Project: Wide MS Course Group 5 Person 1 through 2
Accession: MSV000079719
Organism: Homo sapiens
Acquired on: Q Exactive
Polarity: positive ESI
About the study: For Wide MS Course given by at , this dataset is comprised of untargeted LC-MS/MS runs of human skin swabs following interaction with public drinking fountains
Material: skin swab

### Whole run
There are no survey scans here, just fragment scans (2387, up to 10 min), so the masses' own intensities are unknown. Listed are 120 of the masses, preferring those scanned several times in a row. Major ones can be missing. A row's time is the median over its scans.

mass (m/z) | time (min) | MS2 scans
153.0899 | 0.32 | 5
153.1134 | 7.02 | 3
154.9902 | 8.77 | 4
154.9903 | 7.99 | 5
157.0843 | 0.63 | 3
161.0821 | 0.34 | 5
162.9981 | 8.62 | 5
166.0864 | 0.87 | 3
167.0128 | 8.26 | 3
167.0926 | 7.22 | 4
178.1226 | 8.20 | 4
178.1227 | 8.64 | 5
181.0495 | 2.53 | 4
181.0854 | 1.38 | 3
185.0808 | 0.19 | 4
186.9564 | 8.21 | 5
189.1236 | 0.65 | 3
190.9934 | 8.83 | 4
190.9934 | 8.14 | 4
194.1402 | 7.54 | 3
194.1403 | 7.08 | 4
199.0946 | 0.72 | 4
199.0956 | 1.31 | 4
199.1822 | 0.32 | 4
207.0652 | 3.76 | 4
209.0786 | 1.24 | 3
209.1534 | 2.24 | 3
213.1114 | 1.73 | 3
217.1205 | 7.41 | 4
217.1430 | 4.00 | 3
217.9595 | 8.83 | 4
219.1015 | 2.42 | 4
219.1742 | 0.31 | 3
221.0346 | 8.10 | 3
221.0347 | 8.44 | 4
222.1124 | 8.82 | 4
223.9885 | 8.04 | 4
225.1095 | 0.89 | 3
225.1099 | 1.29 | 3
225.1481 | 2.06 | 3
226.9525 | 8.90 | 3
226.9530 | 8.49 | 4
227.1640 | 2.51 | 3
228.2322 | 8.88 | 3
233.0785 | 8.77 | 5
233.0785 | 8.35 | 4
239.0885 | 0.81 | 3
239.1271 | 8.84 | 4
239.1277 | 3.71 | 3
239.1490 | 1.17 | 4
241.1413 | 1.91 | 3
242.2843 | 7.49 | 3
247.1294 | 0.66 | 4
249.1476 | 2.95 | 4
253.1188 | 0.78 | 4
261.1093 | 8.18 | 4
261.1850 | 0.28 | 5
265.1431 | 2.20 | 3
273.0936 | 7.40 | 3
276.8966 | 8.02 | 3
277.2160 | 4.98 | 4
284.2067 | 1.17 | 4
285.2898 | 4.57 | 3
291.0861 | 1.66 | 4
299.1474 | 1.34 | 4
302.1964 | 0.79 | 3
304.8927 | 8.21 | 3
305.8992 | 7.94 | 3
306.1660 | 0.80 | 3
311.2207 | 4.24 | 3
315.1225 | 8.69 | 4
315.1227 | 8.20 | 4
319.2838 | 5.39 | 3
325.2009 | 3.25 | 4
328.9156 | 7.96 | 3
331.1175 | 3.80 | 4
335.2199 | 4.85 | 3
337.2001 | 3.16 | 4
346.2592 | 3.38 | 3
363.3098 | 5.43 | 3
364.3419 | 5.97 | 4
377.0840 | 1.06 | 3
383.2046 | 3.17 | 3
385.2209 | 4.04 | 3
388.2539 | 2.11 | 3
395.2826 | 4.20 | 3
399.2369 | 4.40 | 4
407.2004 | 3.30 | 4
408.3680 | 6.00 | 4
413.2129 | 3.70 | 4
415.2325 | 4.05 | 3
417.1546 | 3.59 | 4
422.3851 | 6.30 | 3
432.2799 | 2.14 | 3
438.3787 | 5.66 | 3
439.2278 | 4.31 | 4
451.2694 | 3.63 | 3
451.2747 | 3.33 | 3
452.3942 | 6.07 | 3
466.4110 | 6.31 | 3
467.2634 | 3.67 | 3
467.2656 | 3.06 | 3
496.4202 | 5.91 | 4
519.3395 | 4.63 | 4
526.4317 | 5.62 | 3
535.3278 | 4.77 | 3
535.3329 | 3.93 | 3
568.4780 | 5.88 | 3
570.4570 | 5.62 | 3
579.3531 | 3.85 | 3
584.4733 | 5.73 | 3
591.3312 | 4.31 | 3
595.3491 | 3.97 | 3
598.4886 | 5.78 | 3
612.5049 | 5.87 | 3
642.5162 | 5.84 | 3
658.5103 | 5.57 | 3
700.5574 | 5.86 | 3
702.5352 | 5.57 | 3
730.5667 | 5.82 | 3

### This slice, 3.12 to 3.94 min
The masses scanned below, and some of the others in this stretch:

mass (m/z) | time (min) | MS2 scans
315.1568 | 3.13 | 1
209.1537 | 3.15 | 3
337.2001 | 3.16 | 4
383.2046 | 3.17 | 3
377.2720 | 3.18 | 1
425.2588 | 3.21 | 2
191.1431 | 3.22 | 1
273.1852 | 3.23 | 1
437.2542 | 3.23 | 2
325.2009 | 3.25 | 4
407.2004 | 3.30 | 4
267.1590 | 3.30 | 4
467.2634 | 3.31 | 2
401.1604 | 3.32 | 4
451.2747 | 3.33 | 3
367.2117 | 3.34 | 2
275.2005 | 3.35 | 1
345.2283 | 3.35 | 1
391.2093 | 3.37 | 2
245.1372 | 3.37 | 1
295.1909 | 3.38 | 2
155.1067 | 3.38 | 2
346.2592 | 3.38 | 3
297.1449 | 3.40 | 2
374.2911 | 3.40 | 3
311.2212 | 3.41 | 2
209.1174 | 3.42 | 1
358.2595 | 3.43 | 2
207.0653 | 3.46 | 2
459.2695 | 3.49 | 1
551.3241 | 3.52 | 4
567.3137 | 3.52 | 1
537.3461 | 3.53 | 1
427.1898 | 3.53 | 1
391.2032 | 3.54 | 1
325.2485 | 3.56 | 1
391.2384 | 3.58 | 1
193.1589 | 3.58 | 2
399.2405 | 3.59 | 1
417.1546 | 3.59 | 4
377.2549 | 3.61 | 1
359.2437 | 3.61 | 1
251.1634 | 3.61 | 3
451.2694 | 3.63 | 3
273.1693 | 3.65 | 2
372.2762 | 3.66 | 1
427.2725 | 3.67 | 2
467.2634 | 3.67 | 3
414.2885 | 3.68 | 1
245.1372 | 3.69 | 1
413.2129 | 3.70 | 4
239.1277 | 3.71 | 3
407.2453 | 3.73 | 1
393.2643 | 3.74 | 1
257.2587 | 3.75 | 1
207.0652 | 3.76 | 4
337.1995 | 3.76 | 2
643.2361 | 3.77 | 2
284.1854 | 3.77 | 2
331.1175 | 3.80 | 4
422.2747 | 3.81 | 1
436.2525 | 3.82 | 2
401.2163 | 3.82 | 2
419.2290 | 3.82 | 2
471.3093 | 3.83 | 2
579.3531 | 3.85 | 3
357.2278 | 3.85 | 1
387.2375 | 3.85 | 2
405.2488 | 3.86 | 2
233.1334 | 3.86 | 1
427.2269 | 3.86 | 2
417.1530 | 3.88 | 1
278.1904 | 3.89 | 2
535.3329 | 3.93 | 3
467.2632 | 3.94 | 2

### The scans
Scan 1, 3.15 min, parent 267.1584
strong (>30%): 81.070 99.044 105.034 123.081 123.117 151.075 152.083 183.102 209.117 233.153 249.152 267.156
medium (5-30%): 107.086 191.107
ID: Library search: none. No confident formula. Fragments with one fitting formula: 123.117 C9H15+, 107.086 C8H11+, 99.044 C5H7O2+, 81.070 C6H9+.

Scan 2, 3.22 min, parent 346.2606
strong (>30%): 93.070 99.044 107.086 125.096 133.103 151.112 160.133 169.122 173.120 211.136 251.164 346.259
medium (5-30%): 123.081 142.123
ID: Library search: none. No confident formula. Fragments with one fitting formula: 169.122 C10H17O2+, 160.133 C8H18NO2+, 142.123 C8H16NO+, 125.096 C8H13O+, 107.086 C8H11+, 99.044 C5H7O2+, 93.070 C7H9+.

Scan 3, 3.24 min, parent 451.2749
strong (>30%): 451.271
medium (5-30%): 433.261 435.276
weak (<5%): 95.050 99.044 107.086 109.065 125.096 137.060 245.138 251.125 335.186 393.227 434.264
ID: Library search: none. No confident formula. Fragments with one fitting formula: 125.096 C8H13O+, 109.065 C7H9O+, 107.086 C8H11+, 99.044 C5H7O2+, 95.050 C6H7O+.

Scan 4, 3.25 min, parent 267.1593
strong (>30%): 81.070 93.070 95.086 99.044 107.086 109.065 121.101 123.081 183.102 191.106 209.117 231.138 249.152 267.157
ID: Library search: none. No confident formula. Neutral losses: 2 H2O to 231.138, C6H10O4 to 121.101. Fragments with one fitting formula: 121.101 C9H13+, 109.065 C7H9O+, 107.086 C8H11+, 99.044 C5H7O2+, 95.086 C7H11+, 93.070 C7H9+, 81.070 C6H9+.

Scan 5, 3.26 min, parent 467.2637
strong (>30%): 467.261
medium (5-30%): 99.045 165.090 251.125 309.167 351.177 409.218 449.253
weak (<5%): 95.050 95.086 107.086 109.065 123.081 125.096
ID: Ion formula probably C23H40NaO8+. This scan alone may not settle the call.
Fragment ions:
- m/z 467.261 C23H40NaO8+ precursor
- m/z 449.253 C23H38NaO7+ loss of H2O
- m/z 409.218 C20H34NaO7+ loss of C3H6O
- m/z 351.177 C17H28NaO6+
- m/z 309.167 C15H26NaO5+
- m/z 251.125 C12H20NaO4+
- m/z 165.090 C10H13O2+
- m/z 125.096 C8H13O+
- m/z 109.065 C7H9O+
- m/z 107.086 C8H11+
- m/z 99.045 C5H7O2+
- m/z 95.086 C7H11+
- m/z 95.050 C6H7O+

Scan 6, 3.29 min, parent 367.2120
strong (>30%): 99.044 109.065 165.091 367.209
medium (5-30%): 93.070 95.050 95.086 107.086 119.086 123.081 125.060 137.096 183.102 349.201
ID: The ion is C20H31O6+. This scan alone may not settle the call.
Fragment ions:
- m/z 367.209 C20H31O6+ precursor
- m/z 349.201 C20H29O5+ loss of H2O
- m/z 183.102 C10H15O3+
- m/z 165.091 C10H13O2+
- m/z 137.096 C9H13O+
- m/z 125.060 C7H9O2+
- m/z 119.086 C9H11+
- m/z 109.065 C7H9O+
- m/z 107.086 C8H11+
- m/z 99.044 C5H7O2+
- m/z 95.086 C7H11+
- m/z 95.050 C6H7O+
- m/z 93.070 C7H9+

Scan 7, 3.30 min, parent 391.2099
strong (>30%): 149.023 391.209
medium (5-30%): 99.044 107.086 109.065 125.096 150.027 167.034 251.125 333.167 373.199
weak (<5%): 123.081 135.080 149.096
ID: Ion formula probably C20H32NaO6+.
Fragment ions:
- m/z 391.209 C20H32NaO6+ precursor
- m/z 373.199 C20H30NaO5+ loss of H2O
- m/z 333.167 C17H26NaO5+ loss of C3H6O
- m/z 251.125 C12H20NaO4+
- m/z 167.034 C8H7O4+
- m/z 149.096 C10H13O+
- m/z 149.023 C8H5O3+
- m/z 135.080 C9H11O+
- m/z 125.096 C8H13O+
- m/z 109.065 C7H9O+
- m/z 107.086 C8H11+
- m/z 99.044 C5H7O2+

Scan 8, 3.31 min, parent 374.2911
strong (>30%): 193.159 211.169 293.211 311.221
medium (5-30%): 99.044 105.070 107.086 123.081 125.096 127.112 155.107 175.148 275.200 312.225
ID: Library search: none. Formula candidates: C20H40NO5+, score 0.47. Fragments with one fitting formula: 155.107 C9H15O2+, 127.112 C8H15O+, 125.096 C8H13O+, 107.086 C8H11+, 105.070 C8H9+, 99.044 C5H7O2+.

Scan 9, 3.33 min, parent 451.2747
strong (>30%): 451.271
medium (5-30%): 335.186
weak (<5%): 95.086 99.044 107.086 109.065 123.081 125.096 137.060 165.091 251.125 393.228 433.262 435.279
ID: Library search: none. No confident formula. Fragments with one fitting formula: 125.096 C8H13O+, 109.065 C7H9O+, 107.086 C8H11+, 99.044 C5H7O2+, 95.086 C7H11+.

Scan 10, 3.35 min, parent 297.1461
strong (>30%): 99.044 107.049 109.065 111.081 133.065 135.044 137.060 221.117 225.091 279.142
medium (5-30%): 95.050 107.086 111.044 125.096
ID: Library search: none. Formula candidates: C12H26O6P+, score 0.50. Fragments with one fitting formula: 125.096 C8H13O+, 111.081 C7H11O+, 111.044 C6H7O2+, 109.065 C7H9O+, 107.086 C8H11+, 107.049 C7H7O+, 99.044 C5H7O2+, 95.050 C6H7O+.

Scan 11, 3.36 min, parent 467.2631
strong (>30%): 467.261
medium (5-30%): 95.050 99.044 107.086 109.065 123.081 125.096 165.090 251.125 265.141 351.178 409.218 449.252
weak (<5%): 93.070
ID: Likely formula C23H40O8 ([M+Na]+, ion C23H40NaO8+). This scan alone may not settle the call.
Fragment ions:
- m/z 467.261 C23H40NaO8+ precursor
- m/z 449.252 C23H38NaO7+ loss of H2O
- m/z 409.218 C20H34NaO7+ loss of C3H6O
- m/z 351.178 C17H28NaO6+
- m/z 265.141 C13H22NaO4+
- m/z 251.125 C12H20NaO4+
- m/z 165.090 C10H13O2+
- m/z 125.096 C8H13O+
- m/z 109.065 C7H9O+
- m/z 107.086 C8H11+
- m/z 99.044 C5H7O2+
- m/z 95.050 C6H7O+
- m/z 93.070 C7H9+

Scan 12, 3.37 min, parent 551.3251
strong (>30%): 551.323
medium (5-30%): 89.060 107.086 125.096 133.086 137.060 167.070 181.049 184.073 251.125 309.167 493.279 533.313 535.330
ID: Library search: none. No confident formula. Fragments with one fitting formula: 133.086 C6H13O3+, 125.096 C8H13O+, 107.086 C8H11+, 89.060 C4H9O2+. Commonly read as 133.086 (polyethylene glycol unit), 89.060 (polyethylene glycol unit), though other structures fit.

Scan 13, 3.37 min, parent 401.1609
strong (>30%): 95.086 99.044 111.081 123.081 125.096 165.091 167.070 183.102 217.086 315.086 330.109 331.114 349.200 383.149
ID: Ion formula probably C22H25O7+.
Fragment ions:
- m/z 383.149 C22H23O6+ loss of H2O
- m/z 330.109 C18H18O6+•
- m/z 315.086 C17H15O6+ loss of C5H10O
- m/z 217.086 C13H13O3+
- m/z 183.102 C10H15O3+
- m/z 167.070 C9H11O3+
- m/z 165.091 C10H13O2+
- m/z 125.096 C8H13O+
- m/z 111.081 C7H11O+
- m/z 99.044 C5H7O2+
- m/z 95.086 C7H11+

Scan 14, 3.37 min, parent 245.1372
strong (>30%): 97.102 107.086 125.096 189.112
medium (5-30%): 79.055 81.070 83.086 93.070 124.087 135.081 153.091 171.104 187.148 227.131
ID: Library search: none. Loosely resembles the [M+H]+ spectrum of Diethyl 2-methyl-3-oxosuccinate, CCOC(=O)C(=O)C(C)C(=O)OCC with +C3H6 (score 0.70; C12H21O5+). Formula candidates: C12H21O5+, score 0.25. Fragments with one fitting formula: 125.096 C8H13O+, 124.087 C6H10N3+, 107.086 C8H11+, 97.102 C7H13+, 93.070 C7H9+, 83.086 C6H11+, 81.070 C6H9+, 79.055 C6H7+.

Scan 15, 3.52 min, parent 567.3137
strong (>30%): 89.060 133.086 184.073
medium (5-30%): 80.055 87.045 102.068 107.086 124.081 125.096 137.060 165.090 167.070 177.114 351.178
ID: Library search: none. No confident formula. Fragments with one fitting formula: 133.086 C6H13O3+, 125.096 C8H13O+, 107.086 C8H11+, 89.060 C4H9O2+, 87.045 C4H7O2+. Commonly read as 133.086 (polyethylene glycol unit), 89.060 (polyethylene glycol unit), though other structures fit.

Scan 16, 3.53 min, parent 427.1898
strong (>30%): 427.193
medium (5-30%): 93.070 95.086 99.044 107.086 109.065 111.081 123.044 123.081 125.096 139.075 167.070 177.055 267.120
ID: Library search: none. Formula candidates: C20H31N2O6S+, score 0.51. If right, neutral C20H30N2O6S, [M+H]+. Under C20H31N2O6S+: fragment formulas: 267.120 C18H19S+, 177.055 C10H9O3+, 167.070 C9H11O3+, 139.075 C8H11O2+, 125.096 C8H13O+, 123.044 C7H7O2+, 111.081 C7H11O+, 109.065 C7H9O+, 107.086 C8H11+, 99.044 C5H7O2+, 95.086 C7H11+, 93.070 C7H9+.

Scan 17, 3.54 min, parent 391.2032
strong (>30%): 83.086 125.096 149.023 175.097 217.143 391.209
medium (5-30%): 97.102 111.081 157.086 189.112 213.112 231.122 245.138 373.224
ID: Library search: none. No confident formula. Fragments with one fitting formula: 157.086 C8H13O3+, 125.096 C8H13O+, 111.081 C7H11O+, 97.102 C7H13+, 83.086 C6H11+.

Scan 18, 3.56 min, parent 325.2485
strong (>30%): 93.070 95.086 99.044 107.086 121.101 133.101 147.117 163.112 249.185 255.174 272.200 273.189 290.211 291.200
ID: Ion formula probably C18H33N2O3+. This spectrum alone may not be enough to confirm it.
Fragment ions:
- m/z 290.211 C18H28NO2+ loss of H2O + NH3
- m/z 272.200 C18H26NO+ loss of 2 H2O + NH3
- m/z 249.185 C16H25O2+ loss of C2H8N2O
- m/z 163.112 C11H15O+
- m/z 147.117 C11H15+
- m/z 133.101 C10H13+
- m/z 121.101 C9H13+
- m/z 107.086 C8H11+
- m/z 99.044 C5H7O2+
- m/z 95.086 C7H11+
- m/z 93.070 C7H9+

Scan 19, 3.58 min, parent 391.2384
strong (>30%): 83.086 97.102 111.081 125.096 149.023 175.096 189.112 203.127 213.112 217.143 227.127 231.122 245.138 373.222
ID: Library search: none. No confident formula. Fragments with one fitting formula: 125.096 C8H13O+, 111.081 C7H11O+, 97.102 C7H13+, 83.086 C6H11+.

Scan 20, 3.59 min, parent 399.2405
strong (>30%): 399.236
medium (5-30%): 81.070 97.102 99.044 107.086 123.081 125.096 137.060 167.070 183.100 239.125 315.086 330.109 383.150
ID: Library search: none. No confident formula. Fragments with one fitting formula: 125.096 C8H13O+, 107.086 C8H11+, 99.044 C5H7O2+, 97.102 C7H13+, 81.070 C6H9+.

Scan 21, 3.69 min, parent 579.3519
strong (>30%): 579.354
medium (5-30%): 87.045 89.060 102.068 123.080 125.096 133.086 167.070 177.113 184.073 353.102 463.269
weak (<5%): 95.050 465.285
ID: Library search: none. No confident formula. Fragments with one fitting formula: 133.086 C6H13O3+, 125.096 C8H13O+, 95.050 C6H7O+, 89.060 C4H9O2+, 87.045 C4H7O2+. Commonly read as 133.086 (polyethylene glycol unit), 89.060 (polyethylene glycol unit), though other structures fit.

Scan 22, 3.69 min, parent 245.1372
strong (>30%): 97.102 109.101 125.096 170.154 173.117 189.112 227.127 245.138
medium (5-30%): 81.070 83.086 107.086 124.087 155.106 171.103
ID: Ion formula probably C12H21O5+.
Fragment ions:
- m/z 245.138 C12H21O5+ precursor
- m/z 227.127 C12H19O4+ loss of H2O
- m/z 189.112 C9H17O4+ loss of C3H4O
- m/z 173.117 C9H17O3+ loss of C3H4O2
- m/z 155.106 C9H15O2+ loss of C3H6O3
- m/z 125.096 C8H13O+
- m/z 109.101 C8H13+
- m/z 107.086 C8H11+
- m/z 97.102 C7H13+
- m/z 83.086 C6H11+
- m/z 81.070 C6H9+

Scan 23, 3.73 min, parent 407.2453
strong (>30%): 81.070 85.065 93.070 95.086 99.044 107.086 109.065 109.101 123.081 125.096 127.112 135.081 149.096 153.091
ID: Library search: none. No confident formula. Fragments with one fitting formula: 149.096 C10H13O+, 135.081 C9H11O+, 127.112 C8H15O+, 125.096 C8H13O+, 109.101 C8H13+, 109.065 C7H9O+, 107.086 C8H11+, 99.044 C5H7O2+, 95.086 C7H11+, 93.070 C7H9+, 85.065 C5H9O+, 81.070 C6H9+.

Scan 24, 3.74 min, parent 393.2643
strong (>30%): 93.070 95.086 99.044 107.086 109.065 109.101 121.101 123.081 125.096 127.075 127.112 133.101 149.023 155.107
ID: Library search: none. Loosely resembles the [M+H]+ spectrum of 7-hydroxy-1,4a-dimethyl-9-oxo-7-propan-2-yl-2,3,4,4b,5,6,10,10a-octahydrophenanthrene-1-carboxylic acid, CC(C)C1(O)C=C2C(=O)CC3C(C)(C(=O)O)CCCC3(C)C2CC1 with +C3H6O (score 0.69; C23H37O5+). Formula candidates: C23H37O5+, score 0.75. Under C23H37O5+: fragments: 155.107 C9H15O2+, 149.023 C8H5O3+, 133.101 C10H13+, 127.112 C8H15O+, 127.075 C7H11O2+, 125.096 C8H13O+, 121.101 C9H13+, 109.101 C8H13+, 109.065 C7H9O+, 107.086 C8H11+, 99.044 C5H7O2+, 95.086 C7H11+, 93.070 C7H9+.

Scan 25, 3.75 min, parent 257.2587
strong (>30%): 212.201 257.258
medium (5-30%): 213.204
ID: [M+H]+ of C15H32N2O, probably N-[3-(dimethylamino)propyl]decanamide, CCCCCCCCCC(=O)NCCCN(C)C. Likely class: Fatty Acyls.
Fragment ions:
- m/z 257.258 C15H33N2O+ precursor
- m/z 212.201 C13H26NO+ loss of C2H7N
Chance of each structure for C15H32N2O [M+H]+:
- N-[3-(dimethylamino)propyl]decanamide, CCCCCCCCCC(=O)NCCCN(C)C: 79%
- something else: 21%

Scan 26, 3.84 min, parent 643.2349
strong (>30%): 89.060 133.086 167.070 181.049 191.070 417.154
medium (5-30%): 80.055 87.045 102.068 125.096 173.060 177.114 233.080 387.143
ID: Likely formula C33H38O13 ([M+H]+, ion C33H39O13+).
Fragment ions:
- m/z 417.154 C22H25O8+
- m/z 387.143 C21H23O7+
- m/z 233.080 C13H13O4+
- m/z 191.070 C11H11O3+
- m/z 181.049 C9H9O4+
- m/z 173.060 C11H9O2+
- m/z 167.070 C9H11O3+
- m/z 133.086 C6H13O3+
- m/z 125.096 C8H13O+
- m/z 89.060 C4H9O2+
- m/z 87.045 C4H7O2+

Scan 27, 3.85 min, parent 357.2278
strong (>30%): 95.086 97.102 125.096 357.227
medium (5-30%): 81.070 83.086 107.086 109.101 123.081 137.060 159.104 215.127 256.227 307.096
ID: Likely formula C19H32O6 ([M+H]+, ion C19H33O6+). This scan alone may not settle the call.
Fragment ions:
- m/z 357.227 C19H33O6+ precursor
- m/z 215.127 C11H19O4+
- m/z 137.060 C8H9O2+
- m/z 125.096 C8H13O+
- m/z 109.101 C8H13+
- m/z 107.086 C8H11+
- m/z 97.102 C7H13+
- m/z 95.086 C7H11+
- m/z 83.086 C6H11+
- m/z 81.070 C6H9+

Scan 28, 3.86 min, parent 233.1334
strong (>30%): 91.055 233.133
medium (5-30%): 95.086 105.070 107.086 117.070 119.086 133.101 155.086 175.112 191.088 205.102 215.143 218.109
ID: Ion formula probably C18H17+. This scan alone may not settle the call.
Fragment ions:
- m/z 233.133 C18H17+ precursor
- m/z 218.109 C17H14+•
- m/z 205.102 C16H13+ loss of C2H4
- m/z 155.086 C12H11+ loss of C6H6
- m/z 133.101 C10H13+
- m/z 119.086 C9H11+
- m/z 117.070 C9H9+
- m/z 107.086 C8H11+
- m/z 105.070 C8H9+
- m/z 95.086 C7H11+
- m/z 91.055 C7H7+

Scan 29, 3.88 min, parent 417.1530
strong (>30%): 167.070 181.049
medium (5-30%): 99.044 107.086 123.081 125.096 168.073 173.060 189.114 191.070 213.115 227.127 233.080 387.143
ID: Tentatively Ciwujiatone, COc1cc(C(=O)C2COC(c3cc(OC)c(O)c(OC)c3)C2CO)cc(OC)c1O (C22H26O9, [M+H-H2O]+).
Fragment ions:
- m/z 387.143 C21H23O7+ loss of CH2O
- m/z 233.080 C13H13O4+
- m/z 227.127 C12H19O4+
- m/z 191.070 C11H11O3+
- m/z 181.049 C9H9O4+
- m/z 173.060 C11H9O2+
- m/z 167.070 C9H11O3+
- m/z 125.096 C8H13O+
- m/z 107.086 C8H11+
- m/z 99.044 C5H7O2+
Chance of each structure for C22H26O9 [M+H-H2O]+:
- Ciwujiatone, COc1cc(C(=O)C2COC(c3cc(OC)c(O)c(OC)c3)C2CO)cc(OC)c1O: 53%
- COc1cc(C2OCC3C2COC3(O)c2cc(OC)c(O)c(OC)c2)cc(OC)c1O (in silico): 3%
- something else: 44%

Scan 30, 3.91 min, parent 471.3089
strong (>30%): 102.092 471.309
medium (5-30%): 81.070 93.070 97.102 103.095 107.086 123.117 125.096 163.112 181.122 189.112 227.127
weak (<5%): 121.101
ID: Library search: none. No confident formula. Fragments with one fitting formula: 163.112 C11H15O+, 125.096 C8H13O+, 123.117 C9H15+, 107.086 C8H11+, 102.092 C5H12NO+, 97.102 C7H13+, 93.070 C7H9+, 81.070 C6H9+.

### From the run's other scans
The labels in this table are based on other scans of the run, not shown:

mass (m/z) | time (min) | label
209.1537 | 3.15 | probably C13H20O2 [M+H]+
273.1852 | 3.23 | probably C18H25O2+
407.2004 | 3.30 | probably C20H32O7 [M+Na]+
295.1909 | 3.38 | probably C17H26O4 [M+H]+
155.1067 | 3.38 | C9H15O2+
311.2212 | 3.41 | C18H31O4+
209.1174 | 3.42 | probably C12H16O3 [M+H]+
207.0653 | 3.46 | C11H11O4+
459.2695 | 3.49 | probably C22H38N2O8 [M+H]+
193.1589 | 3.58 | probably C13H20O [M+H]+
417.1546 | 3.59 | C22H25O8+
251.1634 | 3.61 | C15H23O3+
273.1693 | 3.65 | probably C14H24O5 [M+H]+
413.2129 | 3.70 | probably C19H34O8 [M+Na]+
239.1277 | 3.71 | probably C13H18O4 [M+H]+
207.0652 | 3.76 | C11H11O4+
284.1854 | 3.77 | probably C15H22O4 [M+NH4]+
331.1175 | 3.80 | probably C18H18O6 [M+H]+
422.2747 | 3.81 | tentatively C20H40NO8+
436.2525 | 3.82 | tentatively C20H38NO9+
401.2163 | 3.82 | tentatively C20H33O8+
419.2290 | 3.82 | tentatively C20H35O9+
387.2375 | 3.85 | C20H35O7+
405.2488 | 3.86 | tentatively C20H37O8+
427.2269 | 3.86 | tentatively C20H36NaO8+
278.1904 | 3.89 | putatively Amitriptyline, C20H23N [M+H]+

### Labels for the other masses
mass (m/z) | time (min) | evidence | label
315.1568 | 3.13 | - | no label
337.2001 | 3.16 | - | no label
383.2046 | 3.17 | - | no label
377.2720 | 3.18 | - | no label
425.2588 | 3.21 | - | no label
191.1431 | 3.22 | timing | probably [M+H-H2O]+ of the molecule that gives 209.1537 (C13H20O2)
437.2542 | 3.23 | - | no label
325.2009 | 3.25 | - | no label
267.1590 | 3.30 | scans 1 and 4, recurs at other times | no label (perhaps background, or a peak's tail)
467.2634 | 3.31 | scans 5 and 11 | probably C23H40O8 [M+Na]+
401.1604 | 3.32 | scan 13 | tentatively C22H25O7+
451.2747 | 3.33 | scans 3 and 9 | no label
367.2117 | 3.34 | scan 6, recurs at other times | probably C20H31O6+ (perhaps background, or a peak's tail)
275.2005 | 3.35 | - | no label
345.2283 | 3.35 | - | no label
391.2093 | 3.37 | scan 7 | tentatively C20H32NaO6+
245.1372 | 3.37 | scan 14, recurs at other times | no label (perhaps background, or a peak's tail)
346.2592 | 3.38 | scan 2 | no label
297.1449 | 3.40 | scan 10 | no label
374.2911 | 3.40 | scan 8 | no label
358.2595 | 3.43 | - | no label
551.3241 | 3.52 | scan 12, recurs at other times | no label (perhaps background, or a peak's tail)
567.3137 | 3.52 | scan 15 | no label
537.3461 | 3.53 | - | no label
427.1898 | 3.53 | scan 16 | no label
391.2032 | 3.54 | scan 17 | no label
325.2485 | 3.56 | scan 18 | tentatively C18H33N2O3+
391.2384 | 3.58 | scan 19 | no label
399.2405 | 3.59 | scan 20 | no label
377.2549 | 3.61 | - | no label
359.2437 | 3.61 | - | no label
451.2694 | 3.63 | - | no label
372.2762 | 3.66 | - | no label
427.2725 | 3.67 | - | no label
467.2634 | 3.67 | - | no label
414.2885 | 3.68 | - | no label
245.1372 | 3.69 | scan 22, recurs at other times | tentatively C12H21O5+ (perhaps background, or a peak's tail)
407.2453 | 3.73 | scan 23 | no label
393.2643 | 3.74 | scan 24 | no label
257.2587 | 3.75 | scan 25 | likely N-[3-(dimethylamino)propyl]decanamide, C15H32N2O [M+H]+, usually a lab contaminant
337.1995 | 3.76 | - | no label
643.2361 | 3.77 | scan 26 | probably C33H38O13 [M+H]+
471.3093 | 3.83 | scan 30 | no label
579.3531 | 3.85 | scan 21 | no label
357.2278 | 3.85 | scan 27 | probably C19H32O6 [M+H]+
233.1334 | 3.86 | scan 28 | tentatively C18H17+
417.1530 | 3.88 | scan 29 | tentatively Ciwujiatone, C22H26O9 [M+H-H2O]+
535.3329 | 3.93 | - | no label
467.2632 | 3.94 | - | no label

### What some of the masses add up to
- At 3.15 min, 2 masses probably come from one molecule, C13H20O2: 209.1537 [M+H]+ and 191.1431 [M+H-H2O]+.